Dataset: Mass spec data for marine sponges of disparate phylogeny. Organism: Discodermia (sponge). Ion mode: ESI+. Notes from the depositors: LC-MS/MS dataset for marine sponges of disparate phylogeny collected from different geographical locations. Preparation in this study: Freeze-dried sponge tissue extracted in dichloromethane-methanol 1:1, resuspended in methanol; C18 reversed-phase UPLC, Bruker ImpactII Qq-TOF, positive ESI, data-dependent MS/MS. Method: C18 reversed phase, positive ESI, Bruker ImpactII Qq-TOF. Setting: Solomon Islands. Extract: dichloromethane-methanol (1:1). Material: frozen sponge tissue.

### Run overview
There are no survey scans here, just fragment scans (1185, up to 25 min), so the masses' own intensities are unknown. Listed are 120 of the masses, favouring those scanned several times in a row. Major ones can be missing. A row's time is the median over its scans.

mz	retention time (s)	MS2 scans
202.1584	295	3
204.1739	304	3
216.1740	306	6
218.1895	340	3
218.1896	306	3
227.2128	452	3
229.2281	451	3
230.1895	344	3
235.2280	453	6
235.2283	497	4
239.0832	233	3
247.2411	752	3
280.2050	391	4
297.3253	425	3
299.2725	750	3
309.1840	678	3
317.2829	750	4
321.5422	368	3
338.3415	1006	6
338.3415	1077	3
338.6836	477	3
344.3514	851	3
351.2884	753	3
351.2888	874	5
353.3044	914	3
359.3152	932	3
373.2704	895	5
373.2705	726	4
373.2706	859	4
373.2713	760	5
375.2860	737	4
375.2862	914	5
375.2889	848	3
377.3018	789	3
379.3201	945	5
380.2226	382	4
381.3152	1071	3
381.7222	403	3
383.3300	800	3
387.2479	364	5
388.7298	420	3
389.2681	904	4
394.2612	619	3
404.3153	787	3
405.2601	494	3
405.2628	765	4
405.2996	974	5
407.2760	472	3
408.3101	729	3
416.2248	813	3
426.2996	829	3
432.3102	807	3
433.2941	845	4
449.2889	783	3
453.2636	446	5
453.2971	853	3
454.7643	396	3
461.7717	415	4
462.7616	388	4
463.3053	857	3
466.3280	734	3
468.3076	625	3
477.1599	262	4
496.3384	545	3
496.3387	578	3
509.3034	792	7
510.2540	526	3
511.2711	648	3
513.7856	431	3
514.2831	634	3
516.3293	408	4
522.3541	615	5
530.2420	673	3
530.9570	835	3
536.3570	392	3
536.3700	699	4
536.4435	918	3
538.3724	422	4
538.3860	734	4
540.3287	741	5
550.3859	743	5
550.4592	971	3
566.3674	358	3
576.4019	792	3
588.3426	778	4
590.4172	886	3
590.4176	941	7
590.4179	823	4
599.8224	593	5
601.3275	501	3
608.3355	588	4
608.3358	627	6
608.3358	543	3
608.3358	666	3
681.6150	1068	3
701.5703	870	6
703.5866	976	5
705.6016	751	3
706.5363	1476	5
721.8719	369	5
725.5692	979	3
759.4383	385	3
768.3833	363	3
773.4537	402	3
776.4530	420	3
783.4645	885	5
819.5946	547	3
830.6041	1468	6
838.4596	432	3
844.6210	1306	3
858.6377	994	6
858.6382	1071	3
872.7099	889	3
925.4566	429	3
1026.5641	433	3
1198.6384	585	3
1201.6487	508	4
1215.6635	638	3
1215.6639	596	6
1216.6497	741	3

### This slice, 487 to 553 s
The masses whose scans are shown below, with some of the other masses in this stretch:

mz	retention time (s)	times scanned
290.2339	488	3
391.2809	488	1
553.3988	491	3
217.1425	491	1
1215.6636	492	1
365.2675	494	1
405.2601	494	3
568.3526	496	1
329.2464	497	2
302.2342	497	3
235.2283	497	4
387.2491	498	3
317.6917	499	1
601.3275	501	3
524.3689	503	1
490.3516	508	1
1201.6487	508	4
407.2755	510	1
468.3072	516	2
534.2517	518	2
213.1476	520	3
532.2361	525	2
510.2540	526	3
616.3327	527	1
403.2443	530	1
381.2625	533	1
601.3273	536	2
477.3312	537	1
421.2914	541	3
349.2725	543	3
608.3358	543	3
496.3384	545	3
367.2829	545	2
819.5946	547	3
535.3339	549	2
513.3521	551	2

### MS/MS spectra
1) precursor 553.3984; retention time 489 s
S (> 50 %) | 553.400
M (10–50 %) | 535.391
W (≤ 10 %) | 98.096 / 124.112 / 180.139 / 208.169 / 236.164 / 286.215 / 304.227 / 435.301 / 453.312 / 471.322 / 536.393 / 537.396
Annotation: Tentative composition C34H53N2O4+.
Peaks: 553.400: C34H53N2O4+ (precursor); 471.322: C33H43O2+; 453.312: C33H41O+; 435.301: C33H39+; 304.227: C19H30NO2+; 286.215: C19H28NO+; 236.164: C14H22NO2+; 208.169: C13H22NO+; 180.139: C11H18NO+; 124.112: C8H14N+; 98.096: C6H12N+

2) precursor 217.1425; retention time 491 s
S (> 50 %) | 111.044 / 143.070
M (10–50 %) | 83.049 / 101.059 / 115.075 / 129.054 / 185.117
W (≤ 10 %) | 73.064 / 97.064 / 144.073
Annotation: [M+H]+ of C11H20O4; best candidate, uncertain: 6-O-butyl 1-O-methyl hexanedioate, CCCCOC(=O)CCCCC(=O)OC. Class: Fatty Acyls.
Peaks: 185.117: C10H17O3+ (CH4O lost); 143.070: C7H11O3+ (C4H10O lost); 129.054: C6H9O3+ (C5H12O lost); 115.075: C6H11O2+ (C5H10O2 lost); 111.044: C6H7O2+; 101.059: C5H9O2+ (C6H12O2 lost); 97.064: C6H9O+ (C5H12O3 lost); 83.049: C5H7O+ (C6H14O3 lost); 73.064: C4H9O+ (C7H12O3 lost)
Possible structures for C11H20O4 [M+H]+ (probability): 6-O-butyl 1-O-methyl hexanedioate, CCCCOC(=O)CCCCC(=O)OC (0.57); something else (0.43)

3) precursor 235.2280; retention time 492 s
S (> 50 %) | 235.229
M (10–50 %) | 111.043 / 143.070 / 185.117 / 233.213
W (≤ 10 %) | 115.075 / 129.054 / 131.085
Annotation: No confident match or formula.

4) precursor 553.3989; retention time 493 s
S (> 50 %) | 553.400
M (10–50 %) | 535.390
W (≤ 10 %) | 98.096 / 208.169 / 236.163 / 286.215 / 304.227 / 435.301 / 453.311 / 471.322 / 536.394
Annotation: Tentative composition C34H53N2O4+.
Peaks: 553.400: C34H53N2O4+ (precursor); 535.390: C34H51N2O3+ (H2O lost); 471.322: C33H43O2+; 453.311: C28H41N2O3+ (C6H12O lost); 304.227: C19H30NO2+; 286.215: C19H28NO+; 236.163: C14H22NO2+; 208.169: C13H22NO+; 98.096: C6H12N+

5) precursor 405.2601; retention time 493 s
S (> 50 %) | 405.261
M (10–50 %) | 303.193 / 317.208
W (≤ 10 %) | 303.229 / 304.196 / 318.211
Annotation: Ion C22H38NaO5+, likely [M+Na]+ of C22H38O5; structure open.
Peaks: 405.261: C22H38NaO5+ (precursor); 317.208: C18H30NaO3+ (C4H8O2 lost); 303.229: C18H32NaO2+ (C4H6O3 lost); 303.193: C17H28NaO3+ (C5H10O2 lost)
Possible structures for C22H38O5 [M+Na]+ (probability): CC(C)C(CC=C1C(=O)OC(CO)(COC(=O)C(C)(C)C)C1(C)C)C(C)C (0.13); CC(C)CC(CC=C1CC(CO)(COC(=O)C(C)(C)C)OC1=O)CC(C)C (0.12); [4-(4-pentanoyloxycyclohexyl)oxycyclohexyl] pentanoate, CCCCC(=O)OC1CCC(OC2CCC(OC(=O)CCCC)CC2)CC1 (0.05); something else (0.70)

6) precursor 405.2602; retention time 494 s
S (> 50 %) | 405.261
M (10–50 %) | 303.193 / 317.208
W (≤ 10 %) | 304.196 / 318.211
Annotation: Ion C22H38NaO5+, likely [M+Na]+ of C22H38O5; structure open.
Peaks: 405.261: C22H38NaO5+ (precursor); 317.208: C18H30NaO3+ (C4H8O2 lost); 303.193: C17H28NaO3+ (C5H10O2 lost)
Possible structures for C22H38O5 [M+Na]+ (probability): CC(C)C(CC=C1C(=O)OC(CO)(COC(=O)C(C)(C)C)C1(C)C)C(C)C (0.13); CC(C)CC(CC=C1CC(CO)(COC(=O)C(C)(C)C)OC1=O)CC(C)C (0.12); [4-(4-pentanoyloxycyclohexyl)oxycyclohexyl] pentanoate, CCCCC(=O)OC1CCC(OC2CCC(OC(=O)CCCC)CC2)CC1 (0.05); something else (0.70)

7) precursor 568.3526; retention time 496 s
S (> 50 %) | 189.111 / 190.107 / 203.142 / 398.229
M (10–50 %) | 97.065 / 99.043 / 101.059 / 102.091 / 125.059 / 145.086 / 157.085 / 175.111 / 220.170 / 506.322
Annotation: Fragments with one fitting formula: 157.085 C8H13O3+, 145.086 C7H13O3+, 102.091 C5H12NO+, 101.059 C5H9O2+, 99.043 C5H7O2+, 97.065 C6H9O+. Ranked ion formulas (unconfirmed): C27H56NO7P2+ 0.10.

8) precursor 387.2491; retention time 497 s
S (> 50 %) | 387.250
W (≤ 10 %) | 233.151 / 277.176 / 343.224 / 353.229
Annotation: Tentative composition C22H36NaO4+.
Peaks: 387.250: C22H36NaO4+ (precursor); 277.176: C15H26NaO3+ (C7H10O lost); 233.151: C13H22NaO2+ (C9H14O2 lost)

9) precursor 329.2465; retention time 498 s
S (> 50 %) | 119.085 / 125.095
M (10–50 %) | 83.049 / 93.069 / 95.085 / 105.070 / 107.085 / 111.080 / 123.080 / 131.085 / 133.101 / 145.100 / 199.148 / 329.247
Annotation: Ion C22H33O2+, likely [M+H]+ of C22H32O2; structure open. Class: Steroids and steroid derivatives.
Peaks: 329.247: C22H33O2+ (precursor); 199.148: C15H19+ (C7H14O2 lost); 145.100: C11H13+ (C11H20O2 lost); 133.101: C10H13+ (C12H20O2 lost); 131.085: C10H11+ (C12H22O2 lost); 125.095: C8H13O+; 123.080: C8H11O+; 119.085: C9H11+; 111.080: C7H11O+; 107.085: C8H11+; 105.070: C8H9+; 95.085: C7H11+; 93.069: C7H9+; 83.049: C5H7O+
Possible structures for C22H32O2 [M+H]+ (probability): CC1(C)C(=O)CCC2(C)C1=CCC1(C)C3CCC(=O)C3(C)CCC21 (0.13); something else (0.87)

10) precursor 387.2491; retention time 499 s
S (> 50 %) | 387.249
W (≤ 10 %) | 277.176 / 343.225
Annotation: Ion C22H36NaO4+, likely [M+Na]+ of C22H36O4; structure open. This scan alone may not settle the call.
Peaks: 387.249: C22H36NaO4+ (precursor); 277.176: C15H26NaO3+ (C7H10O lost)

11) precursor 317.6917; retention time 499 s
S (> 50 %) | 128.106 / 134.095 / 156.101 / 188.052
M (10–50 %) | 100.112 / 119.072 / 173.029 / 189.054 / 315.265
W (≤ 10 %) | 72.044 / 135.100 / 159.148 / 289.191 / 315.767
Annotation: Fragments with one fitting formula: 100.112 C6H14N+, 72.044 C3H6NO+.

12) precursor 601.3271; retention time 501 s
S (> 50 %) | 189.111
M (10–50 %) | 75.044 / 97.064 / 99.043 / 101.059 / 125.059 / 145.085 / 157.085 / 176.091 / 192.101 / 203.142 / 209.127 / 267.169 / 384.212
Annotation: Fragments with one fitting formula: 99.043 C5H7O2+, 97.064 C6H9O+, 75.044 C3H7O2+.

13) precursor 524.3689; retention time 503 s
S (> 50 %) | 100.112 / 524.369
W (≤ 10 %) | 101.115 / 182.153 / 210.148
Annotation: Fragments with one fitting formula: 100.112 C6H14N+. Ranked ion formulas (unconfirmed): C28H50N3O6+ 0.35.

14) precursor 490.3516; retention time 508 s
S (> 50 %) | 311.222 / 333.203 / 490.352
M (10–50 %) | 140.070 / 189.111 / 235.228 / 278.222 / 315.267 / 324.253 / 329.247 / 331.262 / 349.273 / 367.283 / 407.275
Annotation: Tentative composition C29H48NO5+.
Peaks: 490.352: C29H48NO5+ (precursor); 367.283: C22H39O4+ (C7H9NO lost); 349.273: C22H37O3+ (C7H11NO2 lost); 331.262: C22H35O2+ (C7H13NO3 lost); 329.247: C22H33O2+ (C7H15NO3 lost); 324.253: C19H34NO3+ (C10H14O2 lost); 315.267: C22H35O+ (C7H13NO4 lost); 189.111: C9H17O4+; 140.070: C7H10NO2+

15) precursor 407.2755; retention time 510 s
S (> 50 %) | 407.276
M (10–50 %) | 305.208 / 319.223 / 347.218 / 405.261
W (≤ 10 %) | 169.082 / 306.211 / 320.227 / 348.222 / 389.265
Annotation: Losses from the precursor: H2O to 389.265. Ranked ion formulas (unconfirmed): C22H40NaO5+ 0.42.

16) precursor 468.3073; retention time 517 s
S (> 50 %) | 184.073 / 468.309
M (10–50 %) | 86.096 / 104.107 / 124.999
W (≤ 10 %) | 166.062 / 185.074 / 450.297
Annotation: LPC 14:0, C22H46NO7P, [M+H]+; lysophosphatidylcholine by its class-specific fragments. Branching and the place of the chain on the backbone are not determined.
Peaks: 468.309: C22H47NO7P+ (precursor); 450.297: C22H45NO6P+ (H2O lost); 184.073: C5H15NO4P+; 166.062: C5H13NO3P+; 124.999: C2H6O4P+; 104.107: C5H14NO+; 86.096: C5H12N+

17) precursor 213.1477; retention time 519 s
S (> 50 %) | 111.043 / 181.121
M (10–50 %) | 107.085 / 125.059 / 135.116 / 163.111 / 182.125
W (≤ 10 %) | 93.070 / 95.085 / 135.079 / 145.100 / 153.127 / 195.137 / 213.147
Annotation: Ion formula C12H21O3+; adduct and structure open.
Peaks: 195.137: C12H19O2+ (H2O lost); 181.121: C11H17O2+ (CH4O lost); 163.111: C11H15O+; 153.127: C10H17O+ (C2H4O2 lost); 145.100: C11H13+; 135.116: C10H15+ (C2H6O3 lost); 135.079: C9H11O+; 125.059: C7H9O2+ (C5H12O lost); 111.043: C6H7O2+ (C6H14O lost); 107.085: C8H11+ (C4H10O3 lost); 95.085: C7H11+ (C5H10O3 lost); 93.070: C7H9+ (C5H12O3 lost)

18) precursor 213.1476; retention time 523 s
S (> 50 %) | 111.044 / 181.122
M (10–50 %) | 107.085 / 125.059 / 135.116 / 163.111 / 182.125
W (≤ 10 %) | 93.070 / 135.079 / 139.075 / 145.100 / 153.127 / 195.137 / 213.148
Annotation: Ion C12H21O3+, likely [M+H]+ of C12H20O3; structure open.
Peaks: 195.137: C12H19O2+ (H2O lost); 181.122: C11H17O2+ (CH4O lost); 163.111: C11H15O+; 153.127: C10H17O+ (C2H4O2 lost); 145.100: C11H13+; 139.075: C8H11O2+ (C4H10O lost); 135.116: C10H15+ (C2H6O3 lost); 135.079: C9H11O+; 125.059: C7H9O2+ (C5H12O lost); 111.044: C6H7O2+ (C6H14O lost); 107.085: C8H11+ (C4H10O3 lost); 93.070: C7H9+ (C5H12O3 lost)
Possible structures for C12H20O3 [M+H]+ (probability): 3-hexylidene-4-methoxy-5-methyloxolan-2-one, CCCCCC=C1C(=O)OC(C)C1OC (0.06); 3-hexan-2-yl-4-(methoxymethyl)-2H-furan-5-one, CCCCC(C)C1=C(COC)C(=O)OC1 (0.04); 5-methoxy-3,4-dimethyl-5-pentylfuran-2-one, CCCCCC1(OC)OC(=O)C(C)=C1C (0.04); something else (0.86)

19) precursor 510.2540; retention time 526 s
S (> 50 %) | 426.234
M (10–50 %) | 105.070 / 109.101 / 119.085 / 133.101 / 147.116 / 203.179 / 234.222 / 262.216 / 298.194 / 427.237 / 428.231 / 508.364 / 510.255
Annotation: Fragments with one fitting formula: 147.116 C11H15+, 133.101 C10H13+, 119.085 C9H11+, 109.101 C8H13+, 105.070 C8H9+.

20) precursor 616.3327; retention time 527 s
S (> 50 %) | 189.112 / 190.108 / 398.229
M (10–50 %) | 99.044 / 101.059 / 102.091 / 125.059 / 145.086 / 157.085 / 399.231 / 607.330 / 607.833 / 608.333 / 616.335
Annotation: Fragments with one fitting formula: 145.086 C7H13O3+, 125.059 C7H9O2+, 102.091 C5H12NO+, 101.059 C5H9O2+, 99.044 C5H7O2+.

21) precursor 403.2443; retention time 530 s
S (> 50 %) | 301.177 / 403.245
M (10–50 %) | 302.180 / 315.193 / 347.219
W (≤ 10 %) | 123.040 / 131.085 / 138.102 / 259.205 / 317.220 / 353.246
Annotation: Tentative composition C22H36NaO5+.
Peaks: 403.245: C22H36NaO5+ (precursor); 347.219: C19H32NaO4+ (C3H4O lost); 315.193: C18H28NaO3+ (C4H8O2 lost); 301.177: C17H26NaO3+ (C5H10O2 lost); 259.205: C18H27O+ (C4H9NaO4 lost); 131.085: C10H11+

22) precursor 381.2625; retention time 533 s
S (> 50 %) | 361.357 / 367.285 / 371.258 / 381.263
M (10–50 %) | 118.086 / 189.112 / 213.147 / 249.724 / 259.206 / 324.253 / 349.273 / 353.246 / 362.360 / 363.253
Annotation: Fragments with one fitting formula: 118.086 C5H12NO2+.

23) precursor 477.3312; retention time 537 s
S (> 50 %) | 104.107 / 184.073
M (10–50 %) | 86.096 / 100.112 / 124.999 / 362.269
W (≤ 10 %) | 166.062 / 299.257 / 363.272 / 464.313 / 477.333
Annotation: Fragments with one fitting formula: 104.107 C5H14NO+, 100.112 C6H14N+, 86.096 C5H12N+. Often a marker: 104.107 (choline); isomers are possible.

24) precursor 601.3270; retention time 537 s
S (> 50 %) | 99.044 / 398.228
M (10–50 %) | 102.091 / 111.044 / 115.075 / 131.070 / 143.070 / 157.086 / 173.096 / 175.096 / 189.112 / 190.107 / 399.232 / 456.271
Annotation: Fragments with one fitting formula: 157.086 C8H13O3+, 143.070 C7H11O3+, 131.070 C6H11O3+, 115.075 C6H11O2+, 111.044 C6H7O2+, 102.091 C5H12NO+, 99.044 C5H7O2+.

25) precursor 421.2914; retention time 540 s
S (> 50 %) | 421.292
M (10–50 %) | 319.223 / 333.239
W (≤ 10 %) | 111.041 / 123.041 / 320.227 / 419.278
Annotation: Ion C23H42NaO5+, likely [M+Na]+ of C23H42O5; structure open.
Peaks: 421.292: C23H42NaO5+ (precursor); 333.239: C19H34NaO3+ (C4H8O2 lost); 319.223: C18H32NaO3+ (C5H10O2 lost); 123.041: C5H8NaO2+; 111.041: C4H8NaO2+

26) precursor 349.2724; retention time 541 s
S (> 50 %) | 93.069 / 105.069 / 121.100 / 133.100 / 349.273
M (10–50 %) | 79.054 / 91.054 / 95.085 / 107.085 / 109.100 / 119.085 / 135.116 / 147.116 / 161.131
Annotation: Ion formula C22H37O3+; adduct and structure open.
Peaks: 349.273: C22H37O3+ (precursor); 161.131: C12H17+ (C10H20O3 lost); 147.116: C11H15+; 135.116: C10H15+; 133.100: C10H13+; 121.100: C9H13+; 119.085: C9H11+; 109.100: C8H13+; 107.085: C8H11+; 105.069: C8H9+; 95.085: C7H11+; 93.069: C7H9+; 91.054: C7H7+; 79.054: C6H7+

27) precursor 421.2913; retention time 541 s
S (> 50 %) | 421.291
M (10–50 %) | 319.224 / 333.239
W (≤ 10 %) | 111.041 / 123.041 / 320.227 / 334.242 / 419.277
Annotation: Ion C23H42NaO5+, likely [M+Na]+ of C23H42O5; structure open.
Peaks: 421.291: C23H42NaO5+ (precursor); 333.239: C19H34NaO3+ (C4H8O2 lost); 319.224: C18H32NaO3+ (C5H10O2 lost); 123.041: C5H8NaO2+; 111.041: C4H8NaO2+

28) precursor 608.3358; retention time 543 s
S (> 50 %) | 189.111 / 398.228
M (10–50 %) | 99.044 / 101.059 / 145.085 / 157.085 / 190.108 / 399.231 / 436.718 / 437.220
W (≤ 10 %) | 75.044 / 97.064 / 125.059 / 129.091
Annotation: Fragments with one fitting formula: 157.085 C8H13O3+, 145.085 C7H13O3+, 129.091 C7H13O2+, 125.059 C7H9O2+, 101.059 C5H9O2+, 99.044 C5H7O2+, 97.064 C6H9O+, 75.044 C3H7O2+.

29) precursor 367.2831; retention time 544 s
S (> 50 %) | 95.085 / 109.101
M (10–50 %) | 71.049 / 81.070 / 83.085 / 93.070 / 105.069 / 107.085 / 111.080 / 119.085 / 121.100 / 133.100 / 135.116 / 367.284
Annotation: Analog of FA 20:2; mass difference +58.0055, +C2H2O2. Ion C22H39O4+, neutral C22H38O4. The link is tentative.
Peaks: 367.284: C22H39O4+ (precursor); 135.116: C10H15+; 133.100: C10H13+; 121.100: C9H13+; 119.085: C9H11+; 111.080: C7H11O+; 109.101: C8H13+; 107.085: C8H11+; 105.069: C8H9+; 95.085: C7H11+; 93.070: C7H9+; 83.085: C6H11+; 81.070: C6H9+

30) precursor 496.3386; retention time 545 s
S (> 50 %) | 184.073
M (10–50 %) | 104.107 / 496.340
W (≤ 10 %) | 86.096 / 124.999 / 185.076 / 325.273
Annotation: [M+H]+ of LPC 16:0, C24H50NO7P (rule-based lipid annotation).
Peaks: 496.340: C24H51NO7P+ (precursor); 325.273: C20H37O3+; 184.073: C5H15NO4P+; 124.999: C2H6O4P+; 104.107: C5H14NO+; 86.096: C5H12N+

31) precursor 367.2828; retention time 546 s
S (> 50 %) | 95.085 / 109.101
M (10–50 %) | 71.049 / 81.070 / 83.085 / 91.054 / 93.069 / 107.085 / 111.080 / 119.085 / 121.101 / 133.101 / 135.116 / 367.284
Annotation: Ion C22H39O4+, likely [M+H]+ of C22H38O4; structure open.
Peaks: 367.284: C22H39O4+ (precursor); 135.116: C10H15+; 133.101: C10H13+; 121.101: C9H13+; 119.085: C9H11+; 111.080: C7H11O+; 109.101: C8H13+; 107.085: C8H11+; 95.085: C7H11+; 93.069: C7H9+; 91.054: C7H7+; 83.085: C6H11+; 81.070: C6H9+; 71.049: C4H7O+

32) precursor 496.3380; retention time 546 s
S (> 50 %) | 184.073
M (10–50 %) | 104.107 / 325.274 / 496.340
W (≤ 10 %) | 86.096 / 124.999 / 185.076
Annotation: [M+H]+ of LPC 16:0, C24H50NO7P (rule-based lipid annotation).
Peaks: 496.340: C24H51NO7P+ (precursor); 325.274: C20H37O3+; 184.073: C5H15NO4P+; 124.999: C2H6O4P+; 104.107: C5H14NO+; 86.096: C5H12N+

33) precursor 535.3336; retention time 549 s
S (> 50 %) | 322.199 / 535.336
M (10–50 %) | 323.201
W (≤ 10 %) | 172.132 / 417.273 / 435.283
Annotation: Ion C27H48N2NaO7+, likely [M+Na]+ of C27H48N2O7; structure open. Another ion of the same compound would help confirm this.
Peaks: 535.336: C27H48N2NaO7+ (precursor); 417.273: C24H37N2O4+; 322.199: C16H29NNaO4+; 172.132: C9H18NO2+

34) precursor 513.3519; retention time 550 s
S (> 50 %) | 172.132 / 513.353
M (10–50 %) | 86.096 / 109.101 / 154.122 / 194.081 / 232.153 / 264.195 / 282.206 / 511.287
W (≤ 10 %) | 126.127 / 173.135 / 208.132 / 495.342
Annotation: Elutes with scan 33, and together they fit one molecule, C27H48N2O7, as [M+Na]+ there and [M+H]+ here. That would make the ion C27H49N2O7+.
Peaks: 513.353: C27H49N2O7+ (precursor); 495.342: C27H47N2O6+ (H2O lost); 282.206: C16H28NO3+; 264.195: C16H26NO2+; 232.153: C11H22NO4+; 208.132: C12H18NO2+; 194.081: C10H12NO3+; 172.132: C9H18NO2+; 154.122: C9H16NO+; 126.127: C8H16N+; 109.101: C8H13+; 86.096: C5H12N+

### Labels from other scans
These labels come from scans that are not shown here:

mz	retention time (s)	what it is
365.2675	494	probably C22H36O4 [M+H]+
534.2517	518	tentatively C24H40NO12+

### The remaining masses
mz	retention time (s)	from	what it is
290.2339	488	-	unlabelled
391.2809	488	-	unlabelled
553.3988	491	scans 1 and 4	tentatively C34H53N2O4+
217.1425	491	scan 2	tentatively 6-O-butyl 1-O-methyl hexanedioate, C11H20O4 [M+H]+
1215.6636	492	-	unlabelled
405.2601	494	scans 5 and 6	probably C22H38O5 [M+Na]+
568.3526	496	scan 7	unlabelled
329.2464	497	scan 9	probably C22H32O2 [M+H]+
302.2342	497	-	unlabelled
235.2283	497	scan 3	unlabelled
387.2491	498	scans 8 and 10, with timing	probably [M+Na]+ of the molecule that gives 365.2675 (C22H36O4)
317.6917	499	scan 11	unlabelled
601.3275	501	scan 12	unlabelled
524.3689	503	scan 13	unlabelled
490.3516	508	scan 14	tentatively C29H48NO5+
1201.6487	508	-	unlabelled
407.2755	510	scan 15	unlabelled
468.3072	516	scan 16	LPC 14:0, C22H46NO7P [M+H]+
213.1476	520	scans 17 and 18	probably C12H20O3 [M+H]+
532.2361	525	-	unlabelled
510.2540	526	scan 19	unlabelled
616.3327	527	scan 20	unlabelled
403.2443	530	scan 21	tentatively C22H36NaO5+
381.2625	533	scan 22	unlabelled
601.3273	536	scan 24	unlabelled
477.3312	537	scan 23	unlabelled
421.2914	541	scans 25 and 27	probably C23H42O5 [M+Na]+
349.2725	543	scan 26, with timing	probably [M+H-H2O]+ of the molecule that gives 367.2829 (C22H38O4)
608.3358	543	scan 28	unlabelled
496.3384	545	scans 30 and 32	LPC 16:0, C24H50NO7P [M+H]+
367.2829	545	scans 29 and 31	probably C22H38O4 [M+H]+
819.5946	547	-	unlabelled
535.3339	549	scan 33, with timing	probably [M+Na]+ of the molecule that gives 513.3521 (C27H48N2O7)
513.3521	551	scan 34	probably C27H48N2O7 [M+H]+

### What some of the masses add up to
- At 494 s, 2 masses probably come from one molecule, C22H36O4: 365.2675 [M+H]+ and 387.2491 [M+Na]+.
- At 545 s, 2 masses probably come from one molecule, C22H38O4: 367.2829 [M+H]+ and 349.2725 [M+H-H2O]+.
- At 551 s, 2 masses probably come from one molecule, C27H48N2O7: 513.3521 [M+H]+ and 535.3339 [M+Na]+.